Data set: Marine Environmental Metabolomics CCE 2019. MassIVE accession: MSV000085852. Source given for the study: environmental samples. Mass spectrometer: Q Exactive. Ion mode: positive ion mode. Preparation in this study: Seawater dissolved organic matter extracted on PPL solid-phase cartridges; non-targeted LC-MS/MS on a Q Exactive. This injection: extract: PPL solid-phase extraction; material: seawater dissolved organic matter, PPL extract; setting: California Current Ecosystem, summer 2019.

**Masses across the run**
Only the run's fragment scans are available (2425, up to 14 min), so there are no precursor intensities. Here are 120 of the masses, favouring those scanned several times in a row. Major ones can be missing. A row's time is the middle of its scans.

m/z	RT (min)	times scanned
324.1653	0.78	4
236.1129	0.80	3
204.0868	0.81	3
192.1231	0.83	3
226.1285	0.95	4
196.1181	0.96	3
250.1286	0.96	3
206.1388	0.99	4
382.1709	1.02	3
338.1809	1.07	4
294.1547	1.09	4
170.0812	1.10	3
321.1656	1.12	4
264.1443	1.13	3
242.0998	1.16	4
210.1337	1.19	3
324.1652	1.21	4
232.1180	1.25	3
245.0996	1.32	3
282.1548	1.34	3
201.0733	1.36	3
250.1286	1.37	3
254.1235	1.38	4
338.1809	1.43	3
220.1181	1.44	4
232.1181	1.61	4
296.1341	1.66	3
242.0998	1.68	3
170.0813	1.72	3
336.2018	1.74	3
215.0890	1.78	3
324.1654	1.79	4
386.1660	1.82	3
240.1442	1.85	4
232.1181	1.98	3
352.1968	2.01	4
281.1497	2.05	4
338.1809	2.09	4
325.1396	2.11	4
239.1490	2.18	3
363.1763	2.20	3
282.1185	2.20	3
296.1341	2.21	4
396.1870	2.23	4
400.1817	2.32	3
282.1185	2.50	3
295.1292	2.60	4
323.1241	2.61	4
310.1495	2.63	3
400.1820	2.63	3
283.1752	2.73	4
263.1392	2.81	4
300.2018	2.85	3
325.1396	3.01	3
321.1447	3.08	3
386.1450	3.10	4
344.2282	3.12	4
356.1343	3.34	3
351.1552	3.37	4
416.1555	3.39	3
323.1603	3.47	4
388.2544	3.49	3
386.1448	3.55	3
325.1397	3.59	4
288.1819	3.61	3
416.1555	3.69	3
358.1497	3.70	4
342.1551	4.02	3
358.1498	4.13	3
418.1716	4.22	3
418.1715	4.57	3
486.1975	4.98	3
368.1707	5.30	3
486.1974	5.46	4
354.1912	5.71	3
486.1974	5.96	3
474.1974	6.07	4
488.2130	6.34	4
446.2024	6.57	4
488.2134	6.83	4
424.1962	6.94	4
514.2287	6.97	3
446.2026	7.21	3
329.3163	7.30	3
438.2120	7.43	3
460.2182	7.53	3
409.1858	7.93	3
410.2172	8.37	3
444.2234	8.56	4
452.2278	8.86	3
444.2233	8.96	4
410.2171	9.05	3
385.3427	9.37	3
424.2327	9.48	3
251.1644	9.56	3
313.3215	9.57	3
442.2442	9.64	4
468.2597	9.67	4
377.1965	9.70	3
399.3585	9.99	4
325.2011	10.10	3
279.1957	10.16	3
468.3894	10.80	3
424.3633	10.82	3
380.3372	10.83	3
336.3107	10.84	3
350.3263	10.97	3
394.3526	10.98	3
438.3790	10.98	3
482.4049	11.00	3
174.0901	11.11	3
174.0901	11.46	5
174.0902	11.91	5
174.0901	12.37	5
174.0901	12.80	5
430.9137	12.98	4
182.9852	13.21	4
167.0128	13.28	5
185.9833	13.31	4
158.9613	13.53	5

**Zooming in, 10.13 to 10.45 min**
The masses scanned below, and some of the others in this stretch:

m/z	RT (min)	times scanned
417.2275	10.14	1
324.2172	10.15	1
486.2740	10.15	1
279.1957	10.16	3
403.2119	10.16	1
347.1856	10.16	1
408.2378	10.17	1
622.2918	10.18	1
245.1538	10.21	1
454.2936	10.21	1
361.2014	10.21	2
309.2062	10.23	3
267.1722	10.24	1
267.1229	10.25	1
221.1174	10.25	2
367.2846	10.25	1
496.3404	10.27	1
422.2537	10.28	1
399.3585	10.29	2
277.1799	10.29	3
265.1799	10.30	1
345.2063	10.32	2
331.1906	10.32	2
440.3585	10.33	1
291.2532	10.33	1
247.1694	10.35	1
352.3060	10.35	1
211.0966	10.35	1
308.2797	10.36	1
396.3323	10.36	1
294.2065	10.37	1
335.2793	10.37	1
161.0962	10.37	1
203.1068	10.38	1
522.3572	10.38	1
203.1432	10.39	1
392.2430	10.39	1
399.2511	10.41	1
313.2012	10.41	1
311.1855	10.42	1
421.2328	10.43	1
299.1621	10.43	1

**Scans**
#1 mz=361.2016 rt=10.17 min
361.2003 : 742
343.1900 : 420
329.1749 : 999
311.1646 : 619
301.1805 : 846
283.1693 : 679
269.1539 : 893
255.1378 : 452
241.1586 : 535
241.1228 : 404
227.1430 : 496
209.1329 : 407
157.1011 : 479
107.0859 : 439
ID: The ion is C21H29O5+. Estimated probability 1.00.
Annotated peaks: 107.0859 C8H11+; 157.1011 C12H13+; 209.1329 C16H17+; 227.1430 C16H19O+; 241.1228 C16H17O2+; 241.1586 C17H21O+; 269.1539 C18H21O2+; 283.1693 C19H23O2+; 301.1805 C19H25O3+; 311.1646 C20H23O3+; 329.1749 C20H25O4+; 361.2003 C21H29O5+ precursor

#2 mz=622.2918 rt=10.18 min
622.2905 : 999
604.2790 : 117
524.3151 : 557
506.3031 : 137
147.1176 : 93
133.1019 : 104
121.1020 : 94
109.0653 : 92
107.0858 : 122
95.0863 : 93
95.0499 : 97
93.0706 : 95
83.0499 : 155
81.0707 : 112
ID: Neutral losses: H3PO4 to 524.3151. Small ions: 147.1176 C11H15+, 133.1019 C10H13+, 121.1020 C9H13+, 109.0653 C7H9O+, 107.0858 C8H11+, 95.0863 C7H11+, 95.0499 C6H7O+, 93.0706 C7H9+, 83.0499 C5H7O+, 81.0707 C6H9+. Ranked ion formulas (unconfirmed): C35H45NO7P+ 0.26.

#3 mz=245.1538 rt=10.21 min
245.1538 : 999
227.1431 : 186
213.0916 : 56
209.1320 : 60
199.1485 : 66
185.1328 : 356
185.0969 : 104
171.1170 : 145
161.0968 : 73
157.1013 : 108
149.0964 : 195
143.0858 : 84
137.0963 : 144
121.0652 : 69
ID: The ion is C16H21O2+. Estimated probability 1.00.
Annotated peaks: 121.0652 C8H9O+; 137.0963 C9H13O+; 143.0858 C11H11+; 149.0964 C10H13O+; 157.1013 C12H13+; 161.0968 C11H13O+; 171.1170 C13H15+; 185.0969 C13H13O+; 185.1328 C14H17+; 199.1485 C15H19+; 227.1431 C16H19O+; 245.1538 C16H21O2+ precursor

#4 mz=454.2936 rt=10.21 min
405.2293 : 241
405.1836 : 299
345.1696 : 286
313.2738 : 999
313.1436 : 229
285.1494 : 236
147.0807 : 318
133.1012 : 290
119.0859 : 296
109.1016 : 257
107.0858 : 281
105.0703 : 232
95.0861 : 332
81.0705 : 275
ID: Lipid: LPE 16:0 (C21H44NO7P, [M+H]+).
Annotated peaks: 81.0705 C6H9+; 95.0861 C7H11+; 105.0703 C8H9+; 107.0858 C8H11+; 109.1016 C8H13+; 119.0859 C9H11+; 133.1012 C10H13+; 147.0807 C10H11O+; 313.2738 C19H37O3+

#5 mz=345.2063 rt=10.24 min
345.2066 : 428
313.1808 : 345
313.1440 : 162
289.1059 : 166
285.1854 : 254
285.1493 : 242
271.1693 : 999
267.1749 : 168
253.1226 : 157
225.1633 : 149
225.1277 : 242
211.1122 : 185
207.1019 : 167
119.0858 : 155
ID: The ion is C21H29O4+. Estimated probability 1.00.
Annotated peaks: 119.0858 C9H11+; 207.1019 C12H15O3+; 211.1122 C15H15O+; 225.1277 C16H17O+; 267.1749 C19H23O+; 271.1693 C18H23O2+; 285.1493 C18H21O3+; 285.1854 C19H25O2+; 313.1808 C20H25O3+; 345.2066 C21H29O4+ precursor

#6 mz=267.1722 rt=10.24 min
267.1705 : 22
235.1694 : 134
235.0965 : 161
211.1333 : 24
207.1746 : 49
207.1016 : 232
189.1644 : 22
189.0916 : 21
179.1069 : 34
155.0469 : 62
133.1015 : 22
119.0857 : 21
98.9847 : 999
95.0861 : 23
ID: [M+H]+ of C12H27O4P; best candidate, uncertain: Tributyl phosphate, CCCCOP(=O)(OCCCC)OCCCC. Estimated probability 0.62. Class: Organic phosphoric acids and derivatives.
Annotated peaks: 98.9847 H4O4P+; 155.0469 C4H12O4P+; 267.1705 C12H28O4P+ precursor
Possible structures for C12H27O4P [M+H]+ (probability): Tributyl phosphate, CCCCOP(=O)(OCCCC)OCCCC 0.62; Triisobutyl phosphate, CC(C)COP(=O)(OCC(C)C)OCC(C)C 0.08; something else 0.30

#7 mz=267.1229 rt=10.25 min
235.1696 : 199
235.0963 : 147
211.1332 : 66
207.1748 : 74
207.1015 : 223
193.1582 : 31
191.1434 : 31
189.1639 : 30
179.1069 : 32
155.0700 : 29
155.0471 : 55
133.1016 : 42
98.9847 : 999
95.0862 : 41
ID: Ion C14H19O5+, likely [M+H]+ of C14H18O5; structure open. Much of the strong signal is not assigned to this ion.

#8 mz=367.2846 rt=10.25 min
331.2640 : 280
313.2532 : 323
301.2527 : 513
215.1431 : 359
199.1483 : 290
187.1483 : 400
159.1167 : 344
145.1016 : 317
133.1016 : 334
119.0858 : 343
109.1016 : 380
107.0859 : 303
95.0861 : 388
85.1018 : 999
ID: Ion C22H39O4+, likely [M+H]+ of C22H38O4; structure open. Estimated probability 0.72.
Annotated peaks: 85.1018 C6H13+; 95.0861 C7H11+; 107.0859 C8H11+; 109.1016 C8H13+; 119.0858 C9H11+; 133.1016 C10H13+; 145.1016 C11H13+; 159.1167 C12H15+; 187.1483 C14H19+; 199.1483 C15H19+; 301.2527 C21H33O+; 313.2532 C22H33O+; 331.2640 C22H35O2+

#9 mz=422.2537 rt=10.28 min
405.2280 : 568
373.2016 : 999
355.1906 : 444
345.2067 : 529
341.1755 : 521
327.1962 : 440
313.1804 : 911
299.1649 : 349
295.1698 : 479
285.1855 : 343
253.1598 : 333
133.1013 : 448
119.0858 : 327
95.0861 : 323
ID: Ion C23H36NO6+, likely [M+NH4]+ of C23H32O6; structure open. Estimated probability 0.97.
Annotated peaks: 95.0861 C7H11+; 119.0858 C9H11+; 133.1013 C10H13+; 285.1855 C19H25O2+; 295.1698 C20H23O2+; 313.1804 C20H25O3+; 327.1962 C21H27O3+; 341.1755 C21H25O4+; 345.2067 C21H29O4+; 355.1906 C22H27O4+; 373.2016 C22H29O5+; 405.2280 C23H33O6+

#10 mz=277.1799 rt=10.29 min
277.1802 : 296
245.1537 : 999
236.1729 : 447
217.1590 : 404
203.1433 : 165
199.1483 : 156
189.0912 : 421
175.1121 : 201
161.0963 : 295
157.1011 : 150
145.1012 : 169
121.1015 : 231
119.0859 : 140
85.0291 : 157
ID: The ion is C17H25O3+. Estimated probability 0.99.
Annotated peaks: 85.0291 C4H5O2+; 119.0859 C9H11+; 121.1015 C9H13+; 145.1012 C11H13+; 157.1011 C12H13+; 161.0963 C11H13O+; 175.1121 C12H15O+; 189.0912 C12H13O2+; 199.1483 C15H19+; 203.1433 C14H19O+; 217.1590 C15H21O+; 245.1537 C16H21O2+; 277.1802 C17H25O3+ precursor

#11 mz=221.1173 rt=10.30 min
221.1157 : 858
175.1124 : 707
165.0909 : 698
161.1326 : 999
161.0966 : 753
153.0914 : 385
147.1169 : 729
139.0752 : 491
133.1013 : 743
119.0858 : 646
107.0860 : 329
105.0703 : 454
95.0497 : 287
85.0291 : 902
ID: The ion is C13H17O3+. Estimated probability 1.00.
Annotated peaks: 85.0291 C4H5O2+; 95.0497 C6H7O+; 105.0703 C8H9+; 107.0860 C8H11+; 119.0858 C9H11+; 133.1013 C10H13+; 139.0752 C8H11O2+; 147.1169 C11H15+; 153.0914 C9H13O2+; 161.0966 C11H13O+; 165.0909 C10H13O2+; 175.1124 C12H15O+; 221.1157 C13H17O3+ precursor

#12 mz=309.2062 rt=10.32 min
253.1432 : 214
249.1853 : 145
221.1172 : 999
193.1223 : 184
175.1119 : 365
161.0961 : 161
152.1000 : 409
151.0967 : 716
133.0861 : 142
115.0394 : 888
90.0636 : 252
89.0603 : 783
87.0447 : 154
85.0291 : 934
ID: The ion is C18H29O4+. Estimated probability 0.99.
Annotated peaks: 85.0291 C4H5O2+; 87.0447 C4H7O2+; 115.0394 C5H7O3+; 151.0967 C6H15O4+; 161.0961 C11H13O+; 175.1119 C12H15O+; 193.1223 C12H17O2+; 221.1172 C13H17O3+; 249.1853 C16H25O2+

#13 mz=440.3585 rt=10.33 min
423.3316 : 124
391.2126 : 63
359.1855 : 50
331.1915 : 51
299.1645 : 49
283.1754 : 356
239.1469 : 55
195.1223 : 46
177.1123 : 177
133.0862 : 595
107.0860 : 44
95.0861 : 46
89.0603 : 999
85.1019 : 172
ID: Ion C22H50NO7+, likely [M+NH4]+ of C22H46O7; structure open. Estimated probability 0.96. Class: Organooxygen compounds.
Annotated peaks: 85.1019 C6H13+; 89.0603 C4H9O2+; 95.0861 C7H11+; 107.0860 C8H11+; 133.0862 C6H13O3+; 177.1123 C8H17O4+; 283.1754 C12H27O7+; 423.3316 C22H47O7+
Possible structures for C22H46O7 [M+NH4]+ (probability): CCCCCCCCCCOCCOCCOCCOCCOCCOCCO 0.44; CC(C)CCCCCCCOCCOCCOCCOCCOCCOCCO 0.05; something else 0.51

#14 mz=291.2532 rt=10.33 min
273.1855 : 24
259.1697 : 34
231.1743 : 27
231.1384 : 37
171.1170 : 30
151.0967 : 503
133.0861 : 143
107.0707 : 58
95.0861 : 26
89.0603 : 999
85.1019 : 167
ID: Ion C16H35O4+, likely [M+H]+ of C16H34O4; structure open. Estimated probability 0.96. Class: Organooxygen compounds.
Annotated peaks: 85.1019 C6H13+; 107.0707 C4H11O3+; 151.0967 C6H15O4+

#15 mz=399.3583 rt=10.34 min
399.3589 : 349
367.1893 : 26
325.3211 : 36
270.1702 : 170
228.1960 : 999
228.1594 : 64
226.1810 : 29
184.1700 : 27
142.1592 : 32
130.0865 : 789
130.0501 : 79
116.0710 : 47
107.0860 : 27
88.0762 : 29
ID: Ion C23H47N2O3+, likely [M+H]+ of C23H46N2O3; structure open. Estimated probability 0.92. Class: Carboxylic acids and derivatives.
Annotated peaks: 116.0710 C5H10NO2+; 130.0501 C5H8NO3+; 130.0865 C6H12NO2+; 228.1594 C12H22NO3+; 228.1960 C13H26NO2+; 399.3589 C23H47N2O3+ precursor

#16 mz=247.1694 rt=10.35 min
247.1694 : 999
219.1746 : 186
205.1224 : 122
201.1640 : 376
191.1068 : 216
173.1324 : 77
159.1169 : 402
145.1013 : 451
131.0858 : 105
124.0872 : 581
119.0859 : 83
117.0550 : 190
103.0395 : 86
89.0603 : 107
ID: The ion is C16H23O2+. Estimated probability 1.00.
Annotated peaks: 119.0859 C9H11+; 131.0858 C10H11+; 145.1013 C11H13+; 159.1169 C12H15+; 173.1324 C13H17+; 191.1068 C12H15O2+; 201.1640 C15H21+; 205.1224 C13H17O2+; 219.1746 C15H23O+; 247.1694 C16H23O2+ precursor

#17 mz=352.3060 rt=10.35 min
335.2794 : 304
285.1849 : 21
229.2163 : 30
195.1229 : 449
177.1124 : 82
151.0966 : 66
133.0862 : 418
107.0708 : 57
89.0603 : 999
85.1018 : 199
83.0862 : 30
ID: Ion C18H42NO5+, likely [M+NH4]+ of C18H38O5; structure open. Estimated probability 0.99. Class: Organooxygen compounds.
Annotated peaks: 85.1018 C6H13+; 107.0708 C4H11O3+; 151.0966 C6H15O4+; 195.1229 C8H19O5+; 335.2794 C18H39O5+
Possible structures for C18H38O5 [M+NH4]+ (probability): 2-[2-[2-(2-decoxyethoxy)ethoxy]ethoxy]ethanol, CCCCCCCCCCOCCOCCOCCOCCO 0.37; 2-[2-[2-[2-(8-methylnonoxy)ethoxy]ethoxy]ethoxy]ethanol, CC(C)CCCCCCCOCCOCCOCCOCCO 0.05; something else 0.58

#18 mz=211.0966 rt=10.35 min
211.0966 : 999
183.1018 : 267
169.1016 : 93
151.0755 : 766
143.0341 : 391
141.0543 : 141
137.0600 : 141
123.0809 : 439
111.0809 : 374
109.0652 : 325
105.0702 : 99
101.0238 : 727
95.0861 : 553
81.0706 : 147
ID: The ion is C11H15O4+. Estimated probability 1.00.
Annotated peaks: 81.0706 C6H9+; 95.0861 C7H11+; 101.0238 C4H5O3+; 105.0702 C8H9+; 109.0652 C7H9O+; 111.0809 C7H11O+; 123.0809 C8H11O+; 137.0600 C8H9O2+; 141.0543 C7H9O3+; 143.0341 C6H7O4+; 151.0755 C9H11O2+; 183.1018 C10H15O3+; 211.0966 C11H15O4+ precursor

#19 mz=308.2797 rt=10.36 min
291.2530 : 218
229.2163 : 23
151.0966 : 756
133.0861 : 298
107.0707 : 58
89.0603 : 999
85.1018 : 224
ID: Elutes with scan 14, and the two masses fit one molecule, C16H34O4, as [M+H]+ there and [M+NH4]+ here. Tentatively 2-[2-(2-decoxyethoxy)ethoxy]ethanol, CCCCCCCCCCOCCOCCOCCO or a related isomer (C16H34O4, [M+NH4]+). Estimated probability 0.56. Class: Organooxygen compounds.
Annotated peaks: 85.1018 C6H13+; 107.0707 C4H11O3+; 151.0966 C6H15O4+; 291.2530 C16H35O4+

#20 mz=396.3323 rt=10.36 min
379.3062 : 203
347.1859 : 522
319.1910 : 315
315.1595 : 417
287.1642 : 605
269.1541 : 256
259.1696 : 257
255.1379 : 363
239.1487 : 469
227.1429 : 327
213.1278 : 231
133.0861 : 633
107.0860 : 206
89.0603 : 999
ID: Ion formula probably C20H46NO6+.

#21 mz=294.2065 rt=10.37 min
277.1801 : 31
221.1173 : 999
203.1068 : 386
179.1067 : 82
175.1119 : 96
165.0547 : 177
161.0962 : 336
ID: The ion is C17H28NO3+. Estimated probability 1.00. Class: Benzene and substituted derivatives.
Annotated peaks: 161.0962 C11H13O+; 165.0547 C9H9O3+; 175.1119 C12H15O+; 179.1067 C11H15O2+; 221.1173 C13H17O3+

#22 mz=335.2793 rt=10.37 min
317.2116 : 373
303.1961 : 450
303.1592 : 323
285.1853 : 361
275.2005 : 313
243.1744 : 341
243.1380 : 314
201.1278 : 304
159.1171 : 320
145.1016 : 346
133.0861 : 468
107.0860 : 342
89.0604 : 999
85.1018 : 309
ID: Comes out with scan 17, and the two masses fit one molecule, C18H38O5, as [M+NH4]+ there and [M+H]+ here. That would make the ion C18H39O5+.

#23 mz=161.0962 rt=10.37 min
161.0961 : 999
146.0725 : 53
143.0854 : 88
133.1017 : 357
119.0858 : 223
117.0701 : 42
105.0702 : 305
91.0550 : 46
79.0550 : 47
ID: The ion is C11H13O+. Estimated probability 1.00.
Annotated peaks: 79.0550 C6H7+; 91.0550 C7H7+; 105.0702 C8H9+; 117.0701 C9H9+; 119.0858 C9H11+; 133.1017 C10H13+; 143.0854 C11H11+; 146.0725 C10H10O+•; 161.0961 C11H13O+ precursor

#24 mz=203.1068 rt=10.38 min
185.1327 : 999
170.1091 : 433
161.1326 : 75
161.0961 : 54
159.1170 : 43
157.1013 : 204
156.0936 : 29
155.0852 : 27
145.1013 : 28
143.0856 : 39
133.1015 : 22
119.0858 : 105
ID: The ion is C13H15O2+.

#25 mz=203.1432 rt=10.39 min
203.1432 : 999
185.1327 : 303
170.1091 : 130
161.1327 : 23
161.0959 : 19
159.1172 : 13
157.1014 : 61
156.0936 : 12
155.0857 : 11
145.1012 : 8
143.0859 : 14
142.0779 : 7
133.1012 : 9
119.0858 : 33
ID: The ion is C14H19O+. Estimated probability 1.00.
Annotated peaks: 119.0858 C9H11+; 143.0859 C11H11+; 157.1014 C12H13+; 159.1172 C12H15+; 161.0959 C11H13O+; 161.1327 C12H17+; 170.1091 C13H14+•; 185.1327 C14H17+; 203.1432 C14H19O+ precursor

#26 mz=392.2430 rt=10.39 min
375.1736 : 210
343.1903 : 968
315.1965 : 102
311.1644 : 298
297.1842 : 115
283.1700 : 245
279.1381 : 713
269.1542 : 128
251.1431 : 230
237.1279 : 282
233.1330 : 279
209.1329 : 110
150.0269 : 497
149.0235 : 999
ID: Ion C22H34NO5+, likely [M+NH4]+ of C22H30O5; structure open. Estimated probability 0.90.
Annotated peaks: 149.0235 C8H5O3+; 209.1329 C16H17+; 279.1381 C19H19O2+; 283.1700 C19H23O2+; 311.1644 C20H23O3+; 315.1965 C20H27O3+; 343.1903 C21H27O4+

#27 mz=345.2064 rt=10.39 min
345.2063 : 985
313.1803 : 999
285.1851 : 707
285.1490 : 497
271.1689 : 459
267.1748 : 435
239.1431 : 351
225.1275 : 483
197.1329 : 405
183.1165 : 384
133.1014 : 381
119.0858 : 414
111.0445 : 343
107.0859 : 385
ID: The ion is C21H29O4+. Estimated probability 1.00.
Annotated peaks: 107.0859 C8H11+; 111.0445 C6H7O2+; 119.0858 C9H11+; 133.1014 C10H13+; 183.1165 C14H15+; 197.1329 C15H17+; 225.1275 C16H17O+; 239.1431 C17H19O+; 267.1748 C19H23O+; 285.1490 C18H21O3+; 285.1851 C19H25O2+; 313.1803 C20H25O3+; 345.2063 C21H29O4+ precursor

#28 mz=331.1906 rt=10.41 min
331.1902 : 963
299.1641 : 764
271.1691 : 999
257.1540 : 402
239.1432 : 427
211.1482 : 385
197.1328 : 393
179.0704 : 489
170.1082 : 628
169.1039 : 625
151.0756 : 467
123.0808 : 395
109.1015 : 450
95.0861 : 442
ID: The ion is C20H27O4+. Estimated probability 1.00.
Annotated peaks: 95.0861 C7H11+; 109.1015 C8H13+; 123.0808 C8H11O+; 151.0756 C9H11O2+; 179.0704 C10H11O3+; 197.1328 C15H17+; 211.1482 C16H19+; 239.1432 C17H19O+; 257.1540 C17H21O2+; 331.1902 C20H27O4+ precursor

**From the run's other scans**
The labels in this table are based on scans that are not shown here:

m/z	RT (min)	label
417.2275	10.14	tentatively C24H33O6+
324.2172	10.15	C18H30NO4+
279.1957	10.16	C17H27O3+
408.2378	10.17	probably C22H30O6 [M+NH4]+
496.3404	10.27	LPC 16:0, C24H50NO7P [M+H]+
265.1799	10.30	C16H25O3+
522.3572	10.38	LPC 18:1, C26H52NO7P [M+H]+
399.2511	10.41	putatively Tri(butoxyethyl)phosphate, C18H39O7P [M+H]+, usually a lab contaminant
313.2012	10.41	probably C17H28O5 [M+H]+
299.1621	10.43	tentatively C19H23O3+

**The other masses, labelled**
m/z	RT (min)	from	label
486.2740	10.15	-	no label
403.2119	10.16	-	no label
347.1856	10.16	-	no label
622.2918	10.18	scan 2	no label
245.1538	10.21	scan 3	C16H21O2+
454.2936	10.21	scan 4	LPE 16:0, C21H44NO7P [M+H]+
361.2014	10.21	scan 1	C21H29O5+
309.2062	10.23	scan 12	C18H29O4+
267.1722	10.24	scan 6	tentatively Tributyl phosphate, C12H27O4P [M+H]+, usually a lab contaminant
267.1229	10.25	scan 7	probably C14H18O5 [M+H]+ (the spectrum may be mixed)
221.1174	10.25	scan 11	C13H17O3+
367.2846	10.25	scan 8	probably C22H38O4 [M+H]+
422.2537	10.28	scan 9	probably C23H32O6 [M+NH4]+
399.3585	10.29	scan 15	probably C23H46N2O3 [M+H]+
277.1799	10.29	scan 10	C17H25O3+
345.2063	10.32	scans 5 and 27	C21H29O4+
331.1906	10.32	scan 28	C20H27O4+
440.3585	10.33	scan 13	probably C22H46O7 [M+NH4]+
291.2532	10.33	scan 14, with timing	probably [M+H]+ of the molecule that gives 308.2797 (tentatively 2-[2-(2-decoxyethoxy)ethoxy]ethanol or an isomer), usually a lab contaminant
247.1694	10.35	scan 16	C16H23O2+
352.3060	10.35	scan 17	probably C18H38O5 [M+NH4]+
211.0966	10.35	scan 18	C11H15O4+
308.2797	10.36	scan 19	tentatively 2-[2-(2-decoxyethoxy)ethoxy]ethanol or an isomer, C16H34O4 [M+NH4]+, usually a lab contaminant
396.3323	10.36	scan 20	tentatively C20H46NO6+
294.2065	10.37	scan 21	C17H28NO3+
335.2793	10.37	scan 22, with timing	probably [M+H]+ of the molecule that gives 352.3060 (C18H38O5)
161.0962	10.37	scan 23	C11H13O+
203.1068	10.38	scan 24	probably C13H15O2+
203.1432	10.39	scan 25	C14H19O+
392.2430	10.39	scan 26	probably C22H30O5 [M+NH4]+
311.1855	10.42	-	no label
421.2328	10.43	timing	probably [M+Na]+ of the molecule that gives 399.2511 (putatively Tri(butoxyethyl)phosphate), usually a lab contaminant

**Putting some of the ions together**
- At 10.35 min, 2 masses probably come from one molecule, C18H38O5: 352.3060 [M+NH4]+ and 335.2793 [M+H]+.
- At 10.36 min, 2 masses probably come from one molecule, tentatively 2-[2-(2-decoxyethoxy)ethoxy]ethanol or an isomer (C16H34O4), usually a lab contaminant: 308.2797 [M+NH4]+ and 291.2532 [M+H]+.
- At 10.41 min, 2 masses probably come from one molecule, putatively Tri(butoxyethyl)phosphate (C18H39O7P), usually a lab contaminant: 399.2511 [M+H]+ and 421.2328 [M+Na]+.